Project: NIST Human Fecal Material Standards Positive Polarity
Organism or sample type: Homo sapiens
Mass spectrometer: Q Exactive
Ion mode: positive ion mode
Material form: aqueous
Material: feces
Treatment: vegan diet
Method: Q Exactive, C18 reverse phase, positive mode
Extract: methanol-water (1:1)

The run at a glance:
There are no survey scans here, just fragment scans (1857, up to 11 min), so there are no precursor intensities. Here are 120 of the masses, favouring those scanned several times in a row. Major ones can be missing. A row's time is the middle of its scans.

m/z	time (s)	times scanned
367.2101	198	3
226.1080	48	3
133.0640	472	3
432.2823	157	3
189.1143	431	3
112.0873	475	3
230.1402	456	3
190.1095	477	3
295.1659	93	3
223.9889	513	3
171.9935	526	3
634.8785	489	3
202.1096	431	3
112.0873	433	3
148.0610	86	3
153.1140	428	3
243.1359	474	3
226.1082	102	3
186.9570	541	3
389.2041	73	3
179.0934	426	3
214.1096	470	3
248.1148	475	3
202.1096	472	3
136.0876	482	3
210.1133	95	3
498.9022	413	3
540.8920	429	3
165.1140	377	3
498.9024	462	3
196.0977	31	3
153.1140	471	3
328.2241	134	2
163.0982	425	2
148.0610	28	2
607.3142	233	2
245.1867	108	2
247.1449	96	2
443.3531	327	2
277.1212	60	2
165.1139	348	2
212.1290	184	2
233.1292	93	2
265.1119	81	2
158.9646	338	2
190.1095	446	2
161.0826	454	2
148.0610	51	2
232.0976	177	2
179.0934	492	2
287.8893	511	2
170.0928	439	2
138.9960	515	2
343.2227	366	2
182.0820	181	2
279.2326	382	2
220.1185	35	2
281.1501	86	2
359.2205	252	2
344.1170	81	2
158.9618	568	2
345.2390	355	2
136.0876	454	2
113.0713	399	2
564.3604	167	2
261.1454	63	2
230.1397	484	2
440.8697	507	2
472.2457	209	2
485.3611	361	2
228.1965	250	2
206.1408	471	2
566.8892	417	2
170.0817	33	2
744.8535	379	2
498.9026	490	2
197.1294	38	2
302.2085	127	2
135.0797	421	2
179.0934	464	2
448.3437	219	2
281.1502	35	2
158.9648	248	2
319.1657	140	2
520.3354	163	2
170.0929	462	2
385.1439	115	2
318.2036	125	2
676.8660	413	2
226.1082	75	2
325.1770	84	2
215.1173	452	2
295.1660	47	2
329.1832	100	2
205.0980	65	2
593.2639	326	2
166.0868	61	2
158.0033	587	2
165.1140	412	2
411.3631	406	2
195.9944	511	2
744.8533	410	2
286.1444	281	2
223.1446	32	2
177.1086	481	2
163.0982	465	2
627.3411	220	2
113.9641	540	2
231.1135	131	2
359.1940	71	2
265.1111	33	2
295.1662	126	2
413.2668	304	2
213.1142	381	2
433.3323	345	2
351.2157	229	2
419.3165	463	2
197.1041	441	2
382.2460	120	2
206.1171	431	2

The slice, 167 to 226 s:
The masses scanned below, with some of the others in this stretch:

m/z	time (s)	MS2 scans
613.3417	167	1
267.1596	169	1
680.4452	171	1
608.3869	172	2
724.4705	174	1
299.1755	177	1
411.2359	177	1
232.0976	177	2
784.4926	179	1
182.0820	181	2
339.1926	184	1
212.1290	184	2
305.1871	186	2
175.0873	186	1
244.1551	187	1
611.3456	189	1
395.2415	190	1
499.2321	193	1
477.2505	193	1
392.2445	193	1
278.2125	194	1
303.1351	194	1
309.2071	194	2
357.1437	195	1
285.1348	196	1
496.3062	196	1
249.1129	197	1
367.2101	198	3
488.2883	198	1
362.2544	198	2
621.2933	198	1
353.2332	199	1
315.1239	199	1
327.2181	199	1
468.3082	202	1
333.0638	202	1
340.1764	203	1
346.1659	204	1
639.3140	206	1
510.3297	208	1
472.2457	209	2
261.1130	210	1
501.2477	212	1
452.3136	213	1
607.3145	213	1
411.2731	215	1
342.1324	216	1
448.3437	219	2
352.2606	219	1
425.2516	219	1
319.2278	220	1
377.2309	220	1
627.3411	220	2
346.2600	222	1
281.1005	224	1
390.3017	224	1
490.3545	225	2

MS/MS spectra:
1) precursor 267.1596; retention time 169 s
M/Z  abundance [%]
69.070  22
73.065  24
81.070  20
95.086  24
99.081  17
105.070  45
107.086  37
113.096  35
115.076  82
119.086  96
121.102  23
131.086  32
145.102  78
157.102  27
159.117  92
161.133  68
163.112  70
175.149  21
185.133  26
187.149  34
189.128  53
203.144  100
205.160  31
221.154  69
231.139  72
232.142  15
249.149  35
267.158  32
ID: Neutral losses: H2O to 249.149, 2 H2O to 231.139, CH2O2 to 221.154, CH2O2 + H2O to 203.144. Fragments with one fitting formula: 163.112 C11H15O+, 161.133 C12H17+, 159.117 C12H15+, 145.102 C11H13+, 131.086 C10H11+, 121.102 C9H13+, 119.086 C9H11+, 115.076 C6H11O2+, 113.096 C7H13O+, 107.086 C8H11+, 105.070 C8H9+, 99.081 C6H11O+, 95.086 C7H11+, 81.070 C6H9+, 73.065 C4H9O+, 69.070 C5H9+. Formula: undetermined. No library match.

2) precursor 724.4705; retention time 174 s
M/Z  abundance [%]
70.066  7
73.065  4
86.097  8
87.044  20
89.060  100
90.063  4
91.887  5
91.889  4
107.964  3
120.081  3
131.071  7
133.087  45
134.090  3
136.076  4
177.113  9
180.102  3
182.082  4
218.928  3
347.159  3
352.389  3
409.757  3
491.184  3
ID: Ion formula probably C32H70NO16+.
Fragment ions:
87.044 C4H7O2+
89.060 C4H9O2+
131.071 C6H11O3+
133.087 C6H13O3+
177.113 C8H17O4+
Ranked candidates for C32H66O16 [M+NH4]+:
OCCOCCOCCOCCOCCOCCOCCOCCCCOCCOCCOCCOCCOCCOCCOCCO (in silico) 0.11
CCOCCOCCOCCOCCOCCOCCOCCOCCOCCOCCOCCOCCOCCOCCOCCO 0.04
other 0.85

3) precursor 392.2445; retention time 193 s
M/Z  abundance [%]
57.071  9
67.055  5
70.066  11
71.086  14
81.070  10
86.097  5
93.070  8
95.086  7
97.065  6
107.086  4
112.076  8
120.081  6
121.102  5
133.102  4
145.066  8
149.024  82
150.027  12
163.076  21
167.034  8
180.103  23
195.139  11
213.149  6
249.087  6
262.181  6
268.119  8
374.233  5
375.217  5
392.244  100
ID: Ion formula C22H34NO5+; adduct and structure open.
Fragment ions:
57.071 C4H9+
67.055 C5H7+
70.066 C4H8N+
71.086 C5H11+
81.070 C6H9+
86.097 C5H12N+
93.070 C7H9+
95.086 C7H11+
97.065 C6H9O+
107.086 C8H11+
112.076 C6H10NO+
120.081 C8H10N+
121.102 C9H13+
133.102 C10H13+
145.066 C10H9O+
149.024 C8H5O3+
163.076 C10H11O2+
167.034 C8H7O4+
180.103 C10H14NO2+
195.139 C12H19O2+
213.149 C12H21O3+
262.181 C16H24NO2+
268.119 C13H18NO5+
374.233 C22H32NO4+ (loss of H2O)
375.217 C22H31O5+ (loss of NH3)
392.244 precursor

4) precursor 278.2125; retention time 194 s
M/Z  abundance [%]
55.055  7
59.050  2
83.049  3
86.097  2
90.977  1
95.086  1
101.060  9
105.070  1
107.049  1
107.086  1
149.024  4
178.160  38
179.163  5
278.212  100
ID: Ion formula C17H28NO2+; adduct and structure open.
Fragment ions:
55.055 C4H7+
59.050 C3H7O+
83.049 C5H7O+
86.097 C5H12N+
101.060 C5H9O2+
178.160 C12H20N+
278.212 precursor

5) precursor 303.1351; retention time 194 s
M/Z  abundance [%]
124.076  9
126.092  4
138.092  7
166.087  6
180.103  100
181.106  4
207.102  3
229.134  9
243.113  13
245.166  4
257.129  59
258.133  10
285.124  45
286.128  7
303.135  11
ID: Ion formula C16H19N2O4+; adduct and structure open.
Fragment ions:
124.076 C7H10NO+
126.092 C7H12NO+
138.092 C8H12NO+
166.087 C9H12NO2+
180.103 C10H14NO2+
229.134 C14H17N2O+ (loss of C2H2O3)
243.113 C14H15N2O2+ (loss of C2H4O2)
257.129 C15H17N2O2+ (loss of CH2O2)
285.124 C16H17N2O3+ (loss of H2O)
303.135 precursor

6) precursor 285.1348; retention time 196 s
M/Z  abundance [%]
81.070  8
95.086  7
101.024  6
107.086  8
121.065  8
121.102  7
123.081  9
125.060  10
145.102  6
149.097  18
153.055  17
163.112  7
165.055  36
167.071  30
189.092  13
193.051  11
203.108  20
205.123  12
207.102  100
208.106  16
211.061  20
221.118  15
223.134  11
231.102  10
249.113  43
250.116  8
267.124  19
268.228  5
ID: Likely formula C14H20O6 ([M+H]+, ion C14H21O6+).
Fragment ions:
81.070 C6H9+
95.086 C7H11+
101.024 C4H5O3+
107.086 C8H11+
121.065 C8H9O+
121.102 C9H13+
123.081 C8H11O+
125.060 C7H9O2+
145.102 C11H13+
149.097 C10H13O+
153.055 C8H9O3+
163.112 C11H15O+
165.055 C9H9O3+
167.071 C9H11O3+
189.092 C12H13O2+
203.108 C13H15O2+
205.123 C13H17O2+ (loss of CH4O4)
207.102 C12H15O3+ (loss of C2H6O3)
211.061 C10H11O5+ (loss of C4H10O)
221.118 C13H17O3+ (loss of CH2O2 + H2O)
223.134 C13H19O3+ (loss of CH2O3)
231.102 C14H15O3+ (loss of 3 H2O)
249.113 C14H17O4+ (loss of 2 H2O)
267.124 C14H19O5+ (loss of H2O)
Ranked candidates for C14H20O6 [M+H]+:
Cc1c(CCCC(C)O)oc(CCC(=O)O)c1C(=O)O 0.21
other 0.79

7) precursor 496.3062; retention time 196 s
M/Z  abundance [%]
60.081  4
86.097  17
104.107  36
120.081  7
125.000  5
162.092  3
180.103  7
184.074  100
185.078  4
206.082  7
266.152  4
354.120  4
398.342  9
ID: Lipid PC 15:0 (C23H46NO8P, [M+H]+); chains and positions are not fixed.
Fragment ions:
86.097 C5H12N+
104.107 C5H14NO+
120.081 C8H10N+
125.000 C2H6O4P+
180.103 C10H14NO2+
184.074 C5H15NO4P+
206.082 C11H12NO3+

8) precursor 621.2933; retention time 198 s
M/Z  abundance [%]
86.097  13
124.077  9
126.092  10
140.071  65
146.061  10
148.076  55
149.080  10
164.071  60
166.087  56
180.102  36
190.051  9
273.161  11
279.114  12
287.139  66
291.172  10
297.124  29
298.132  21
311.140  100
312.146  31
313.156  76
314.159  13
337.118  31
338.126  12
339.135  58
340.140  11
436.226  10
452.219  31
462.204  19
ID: Likely formula C33H40N4O8 ([M+H]+, ion C33H41N4O8+). Class: Tetrapyrroles and derivatives.
Fragment ions:
86.097 C5H12N+
124.077 C7H10NO+
126.092 C7H12NO+
140.071 C7H10NO2+
146.061 C9H8NO+
148.076 C9H10NO+
164.071 C9H10NO2+
166.087 C9H12NO2+
180.102 C10H14NO2+
190.051 C10H8NO3+
273.161 C16H21N2O2+
279.114 C17H15N2O2+
287.139 C16H19N2O3+
291.172 C16H23N2O3+
297.124 C17H17N2O3+
298.132 C17H18N2O3+•
311.140 C18H19N2O3+
313.156 C18H21N2O3+
338.126 C19H18N2O4+•
339.135 C19H19N2O4+
452.219 C25H30N3O5+
462.204 C26H28N3O5+

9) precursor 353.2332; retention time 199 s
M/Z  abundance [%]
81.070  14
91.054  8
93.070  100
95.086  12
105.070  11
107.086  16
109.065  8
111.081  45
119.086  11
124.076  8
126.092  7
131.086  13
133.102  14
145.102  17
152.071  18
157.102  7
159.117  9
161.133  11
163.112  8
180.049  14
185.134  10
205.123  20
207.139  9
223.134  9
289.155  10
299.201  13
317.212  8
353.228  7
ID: Ion formula C20H33O5+; adduct and structure open.
Fragment ions:
81.070 C6H9+
91.054 C7H7+
93.070 C7H9+
95.086 C7H11+
105.070 C8H9+
107.086 C8H11+
109.065 C7H9O+
111.081 C7H11O+
119.086 C9H11+
131.086 C10H11+
133.102 C10H13+
145.102 C11H13+
157.102 C12H13+
159.117 C12H15+
161.133 C12H17+
163.112 C11H15O+
185.134 C14H17+
205.123 C13H17O2+
207.139 C13H19O2+
223.134 C13H19O3+
299.201 C20H27O2+ (loss of 3 H2O)
317.212 C20H29O3+ (loss of 2 H2O)

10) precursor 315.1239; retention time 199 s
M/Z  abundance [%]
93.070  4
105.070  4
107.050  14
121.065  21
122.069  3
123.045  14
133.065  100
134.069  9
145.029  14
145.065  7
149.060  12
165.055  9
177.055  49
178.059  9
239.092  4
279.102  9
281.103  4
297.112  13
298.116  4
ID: Ion formula C18H19O5+; adduct and structure open.
Fragment ions:
107.050 C7H7O+
121.065 C8H9O+
123.045 C7H7O2+
133.065 C9H9O+
145.029 C9H5O2+
145.065 C10H9O+
149.060 C9H9O2+
165.055 C9H9O3+
177.055 C10H9O3+
279.102 C18H15O3+ (loss of 2 H2O)
297.112 C18H17O4+ (loss of H2O)

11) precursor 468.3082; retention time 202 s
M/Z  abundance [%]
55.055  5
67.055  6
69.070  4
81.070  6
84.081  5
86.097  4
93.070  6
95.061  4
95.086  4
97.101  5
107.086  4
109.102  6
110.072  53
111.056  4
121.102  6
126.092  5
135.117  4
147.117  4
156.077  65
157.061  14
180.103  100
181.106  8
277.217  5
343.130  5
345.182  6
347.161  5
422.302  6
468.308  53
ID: Ion formula probably C24H42N3O6+.
Fragment ions:
55.055 C4H7+
67.055 C5H7+
69.070 C5H9+
81.070 C6H9+
84.081 C5H10N+
93.070 C7H9+
97.101 C7H13+
109.102 C8H13+
110.072 C5H8N3+
121.102 C9H13+
126.092 C7H12NO+
156.077 C6H10N3O2+
157.061 C6H9N2O3+
180.103 C10H14NO2+
277.217 C18H29O2+
422.302 C23H40N3O4+ (loss of CH2O2)
468.308 precursor

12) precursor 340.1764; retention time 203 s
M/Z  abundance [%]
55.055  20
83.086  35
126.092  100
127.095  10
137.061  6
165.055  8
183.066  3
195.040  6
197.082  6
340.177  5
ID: Ion formula probably C17H26NO6+.
Fragment ions:
55.055 C4H7+
83.086 C6H11+
126.092 C7H12NO+
137.061 C8H9O2+
165.055 C9H9O3+
197.082 C10H13O4+
340.177 precursor

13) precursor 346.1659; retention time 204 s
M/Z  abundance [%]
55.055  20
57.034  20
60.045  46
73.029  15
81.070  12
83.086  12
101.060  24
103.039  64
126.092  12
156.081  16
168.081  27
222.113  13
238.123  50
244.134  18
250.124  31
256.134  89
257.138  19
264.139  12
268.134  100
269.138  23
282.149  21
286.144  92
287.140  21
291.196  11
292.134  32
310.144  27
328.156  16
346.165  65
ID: Likely formula C19H23NO5 ([M+H]+, ion C19H24NO5+).
Fragment ions:
55.055 C4H7+
57.034 C3H5O+
60.045 C2H6NO+
73.029 C3H5O2+
81.070 C6H9+
83.086 C6H11+
101.060 C5H9O2+
103.039 C4H7O3+
126.092 C7H12NO+
156.081 C11H10N+
168.081 C12H10N+
222.113 C12H16NO3+
238.123 C16H16NO+
244.134 C15H18NO2+
250.124 C17H16NO+
256.134 C16H18NO2+ (loss of C3H6O3)
264.139 C18H18NO+
268.134 C17H18NO2+ (loss of C2H6O3)
282.149 C18H20NO2+ (loss of CH2O2 + H2O)
286.144 C17H20NO3+ (loss of C2H4O2)
292.134 C19H18NO2+ (loss of 3 H2O)
310.144 C19H20NO3+ (loss of 2 H2O)
328.156 C19H22NO4+ (loss of H2O)
346.165 precursor

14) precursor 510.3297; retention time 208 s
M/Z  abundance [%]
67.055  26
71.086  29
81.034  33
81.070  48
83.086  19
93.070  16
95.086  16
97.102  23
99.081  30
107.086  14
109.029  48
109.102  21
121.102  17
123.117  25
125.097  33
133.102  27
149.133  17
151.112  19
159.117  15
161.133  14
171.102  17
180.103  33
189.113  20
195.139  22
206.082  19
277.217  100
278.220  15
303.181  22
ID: Ion formula C24H48NO10+; adduct and structure open.
Fragment ions:
67.055 C5H7+
71.086 C5H11+
81.034 C5H5O+
81.070 C6H9+
83.086 C6H11+
93.070 C7H9+
95.086 C7H11+
97.102 C7H13+
99.081 C6H11O+
107.086 C8H11+
109.029 C6H5O2+
109.102 C8H13+
121.102 C9H13+
123.117 C9H15+
125.097 C8H13O+
133.102 C10H13+
149.133 C11H17+
151.112 C10H15O+
159.117 C12H15+
161.133 C12H17+
171.102 C9H15O3+
180.103 C10H14NO2+
189.113 C9H17O4+
195.139 C12H19O2+
206.082 C11H12NO3+
277.217 C18H29O2+
303.181 C15H27O6+

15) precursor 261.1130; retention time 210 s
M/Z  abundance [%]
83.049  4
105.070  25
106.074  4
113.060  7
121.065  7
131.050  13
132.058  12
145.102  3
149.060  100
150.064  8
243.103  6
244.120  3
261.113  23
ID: Ion formula C15H17O4+; adduct and structure open. Class: Prenol lipids.
Fragment ions:
105.070 C8H9+
113.060 C6H9O2+
121.065 C8H9O+
131.050 C9H7O+
132.058 C9H8O+•
149.060 C9H9O2+
243.103 C15H15O3+ (loss of H2O)
261.113 precursor

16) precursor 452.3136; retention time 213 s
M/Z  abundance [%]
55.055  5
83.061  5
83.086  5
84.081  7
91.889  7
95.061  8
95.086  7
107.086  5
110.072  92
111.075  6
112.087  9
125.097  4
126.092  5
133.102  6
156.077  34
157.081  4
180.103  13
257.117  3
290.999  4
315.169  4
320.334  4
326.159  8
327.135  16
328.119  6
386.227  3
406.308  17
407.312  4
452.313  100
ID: Likely formula C24H41N3O5 ([M+H]+, ion C24H42N3O5+).
Fragment ions:
55.055 C4H7+
83.061 C4H7N2+
83.086 C6H11+
84.081 C5H10N+
95.061 C5H7N2+
95.086 C7H11+
107.086 C8H11+
110.072 C5H8N3+
112.087 C5H10N3+
125.097 C8H13O+
126.092 C7H12NO+
133.102 C10H13+
156.077 C6H10N3O2+
180.103 C10H14NO2+
406.308 C23H40N3O3+ (loss of CH2O2)
452.313 precursor
Ranked candidates for C24H41N3O5 [M+H]+:
O=C(O)CCCCCCCCCCCCCCCCC(=O)NC(Cc1cnc[nH]1)C(=O)O (in silico) 0.11
other 0.89

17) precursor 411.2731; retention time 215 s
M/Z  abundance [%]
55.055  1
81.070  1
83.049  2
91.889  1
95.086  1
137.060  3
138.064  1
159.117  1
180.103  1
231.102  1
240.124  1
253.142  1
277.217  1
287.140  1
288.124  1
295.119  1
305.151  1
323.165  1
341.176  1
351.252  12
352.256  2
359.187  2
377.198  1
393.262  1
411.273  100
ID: Likely formula C21H40O6 ([M+Na]+, ion C21H40NaO6+).
Fragment ions:
55.055 C4H7+
81.070 C6H9+
83.049 C5H7O+
95.086 C7H11+
137.060 C8H9O2+
159.117 C12H15+
253.142 C12H22NaO4+
277.217 C18H29O2+
351.252 C19H36NaO4+ (loss of C2H4O2)
393.262 C21H38NaO5+ (loss of H2O)
411.273 precursor

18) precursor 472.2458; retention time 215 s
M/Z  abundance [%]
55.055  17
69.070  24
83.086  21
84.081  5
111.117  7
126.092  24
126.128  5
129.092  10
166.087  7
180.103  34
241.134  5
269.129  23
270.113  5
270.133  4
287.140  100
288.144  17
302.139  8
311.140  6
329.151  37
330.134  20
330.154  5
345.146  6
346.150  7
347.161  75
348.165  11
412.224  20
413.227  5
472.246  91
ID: Likely formula C25H33N3O6 ([M+H]+, ion C25H34N3O6+).
Fragment ions:
55.055 C4H7+
69.070 C5H9+
83.086 C6H11+
84.081 C5H10N+
111.117 C8H15+
126.092 C7H12NO+
126.128 C8H16N+
129.092 C7H13O2+
166.087 C9H12NO2+
180.103 C10H14NO2+
241.134 C15H17N2O+
269.129 C16H17N2O2+
270.113 C16H16NO3+
287.140 C16H19N2O3+
302.139 C17H20NO4+
311.140 C18H19N2O3+
329.151 C18H21N2O4+
330.134 C18H20NO5+
345.146 C18H21N2O5+
347.161 C18H23N2O5+
412.224 C23H30N3O4+ (loss of C2H4O2)
472.246 precursor

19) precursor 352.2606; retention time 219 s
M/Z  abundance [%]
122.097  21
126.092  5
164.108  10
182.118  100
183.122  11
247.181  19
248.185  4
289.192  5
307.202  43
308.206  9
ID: Ion formula probably C19H34N3O3+.
Fragment ions:
122.097 C8H12N+
126.092 C7H12NO+
164.108 C10H14NO+
182.118 C10H16NO2+
247.181 C15H23N2O+
289.192 C17H25N2O2+
307.202 C17H27N2O3+ (loss of C2H7N)

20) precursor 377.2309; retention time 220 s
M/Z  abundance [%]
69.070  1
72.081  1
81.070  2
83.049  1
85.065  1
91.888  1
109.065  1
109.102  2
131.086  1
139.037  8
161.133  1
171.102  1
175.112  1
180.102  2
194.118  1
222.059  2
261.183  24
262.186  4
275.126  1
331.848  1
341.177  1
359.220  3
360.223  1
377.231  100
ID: Likely formula C20H34O5 ([M+Na]+, ion C20H34NaO5+).
Fragment ions:
81.070 C6H9+
83.049 C5H7O+
109.065 C7H9O+
109.102 C8H13+
139.037 C5H8NaO3+
171.102 C9H15O3+
175.112 C12H15O+
261.183 C15H26NaO2+
275.126 C14H20NaO4+
359.220 C20H32NaO4+ (loss of H2O)
377.231 precursor

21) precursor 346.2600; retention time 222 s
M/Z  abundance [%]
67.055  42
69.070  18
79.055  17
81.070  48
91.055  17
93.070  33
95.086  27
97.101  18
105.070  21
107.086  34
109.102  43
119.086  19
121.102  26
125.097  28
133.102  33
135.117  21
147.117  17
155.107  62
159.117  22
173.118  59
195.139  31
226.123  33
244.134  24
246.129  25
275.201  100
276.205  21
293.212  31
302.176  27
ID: Likely formula C18H32O5 ([M+NH4]+, ion C18H36NO5+). Class: Fatty Acyls.
Fragment ions:
67.055 C5H7+
69.070 C5H9+
79.055 C6H7+
81.070 C6H9+
91.055 C7H7+
93.070 C7H9+
95.086 C7H11+
97.101 C7H13+
105.070 C8H9+
107.086 C8H11+
109.102 C8H13+
119.086 C9H11+
121.102 C9H13+
125.097 C8H13O+
133.102 C10H13+
135.117 C10H15+
147.117 C11H15+
155.107 C9H15O2+
159.117 C12H15+
173.118 C9H17O3+
275.201 C18H27O2+
293.212 C18H29O3+ (loss of 2 H2O + NH3)

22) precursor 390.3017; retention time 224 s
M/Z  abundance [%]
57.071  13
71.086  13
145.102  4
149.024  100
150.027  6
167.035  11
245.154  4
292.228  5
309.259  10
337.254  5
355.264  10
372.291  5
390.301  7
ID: Ion formula probably C24H40NO3+.
Fragment ions:
57.071 C4H9+
71.086 C5H11+
149.024 C8H5O3+
292.228 C18H30NO2+ (loss of C6H10O)
309.259 C23H33+
337.254 C24H33O+ (loss of 2 H2O + NH3)
355.264 C24H35O2+ (loss of H2O + NH3)
372.291 C24H38NO2+ (loss of H2O)
390.301 precursor

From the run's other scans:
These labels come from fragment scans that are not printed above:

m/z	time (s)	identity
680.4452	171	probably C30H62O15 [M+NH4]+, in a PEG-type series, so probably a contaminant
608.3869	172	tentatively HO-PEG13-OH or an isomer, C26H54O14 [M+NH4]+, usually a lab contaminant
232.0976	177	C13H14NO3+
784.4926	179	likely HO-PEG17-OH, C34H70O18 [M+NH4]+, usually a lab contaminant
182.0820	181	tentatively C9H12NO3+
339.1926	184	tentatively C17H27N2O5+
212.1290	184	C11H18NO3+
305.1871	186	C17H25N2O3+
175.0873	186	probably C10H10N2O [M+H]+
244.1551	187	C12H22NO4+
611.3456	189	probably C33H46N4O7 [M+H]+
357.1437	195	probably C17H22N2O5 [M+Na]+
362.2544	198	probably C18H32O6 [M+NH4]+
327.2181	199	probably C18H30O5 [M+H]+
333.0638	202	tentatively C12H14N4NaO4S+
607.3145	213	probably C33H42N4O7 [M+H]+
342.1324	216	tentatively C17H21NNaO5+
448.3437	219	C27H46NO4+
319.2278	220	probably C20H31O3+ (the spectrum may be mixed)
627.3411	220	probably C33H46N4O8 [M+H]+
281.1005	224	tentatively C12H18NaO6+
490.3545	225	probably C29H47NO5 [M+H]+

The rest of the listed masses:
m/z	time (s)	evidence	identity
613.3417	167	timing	probably [M+Na]+ of the molecule that gives 608.3869 (tentatively HO-PEG13-OH or an isomer), usually a lab contaminant
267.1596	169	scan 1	unknown
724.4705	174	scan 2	tentatively C32H70NO16+, in a PEG-type series, so probably a contaminant
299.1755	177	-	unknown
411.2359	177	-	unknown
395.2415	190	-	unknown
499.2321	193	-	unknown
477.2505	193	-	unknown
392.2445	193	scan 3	C22H34NO5+
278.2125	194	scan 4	C17H28NO2+
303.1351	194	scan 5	C16H19N2O4+
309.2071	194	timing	probably [M+H-2H2O]+ of the molecule that gives 362.2544 (C18H32O6)
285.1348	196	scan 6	probably C14H20O6 [M+H]+
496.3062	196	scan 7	PC 15:0, C23H46NO8P [M+H]+
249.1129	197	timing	probably [M+H-2H2O]+ of the molecule that gives 285.1348 (C14H20O6)
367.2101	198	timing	probably [M+Na]+ of the molecule that gives 362.2544 (C18H32O6)
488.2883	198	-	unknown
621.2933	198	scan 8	probably C33H40N4O8 [M+H]+
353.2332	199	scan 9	C20H33O5+
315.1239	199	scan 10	C18H19O5+
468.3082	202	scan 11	tentatively C24H42N3O6+
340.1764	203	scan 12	tentatively C17H26NO6+
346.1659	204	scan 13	probably C19H23NO5 [M+H]+
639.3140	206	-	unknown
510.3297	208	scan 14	C24H48NO10+
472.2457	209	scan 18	probably C25H33N3O6 [M+H]+
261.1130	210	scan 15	C15H17O4+
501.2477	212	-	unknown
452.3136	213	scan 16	probably C24H41N3O5 [M+H]+
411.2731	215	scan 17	probably C21H40O6 [M+Na]+
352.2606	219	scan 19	tentatively C19H34N3O3+
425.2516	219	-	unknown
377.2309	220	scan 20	probably C20H34O5 [M+Na]+
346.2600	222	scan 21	probably C18H32O5 [M+NH4]+
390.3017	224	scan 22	tentatively C24H40NO3+

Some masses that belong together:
- At 172 s, 2 masses probably come from one molecule, tentatively HO-PEG13-OH or an isomer (C26H54O14), usually a lab contaminant: 608.3869 [M+NH4]+ and 613.3417 [M+Na]+.
- At 196 s, 2 masses probably come from one molecule, C14H20O6: 285.1348 [M+H]+ and 249.1129 [M+H-2H2O]+.
- At 198 s, 3 masses probably come from one molecule, C18H32O6: 362.2544 [M+NH4]+, 367.2101 [M+Na]+ and 309.2071 [M+H-2H2O]+.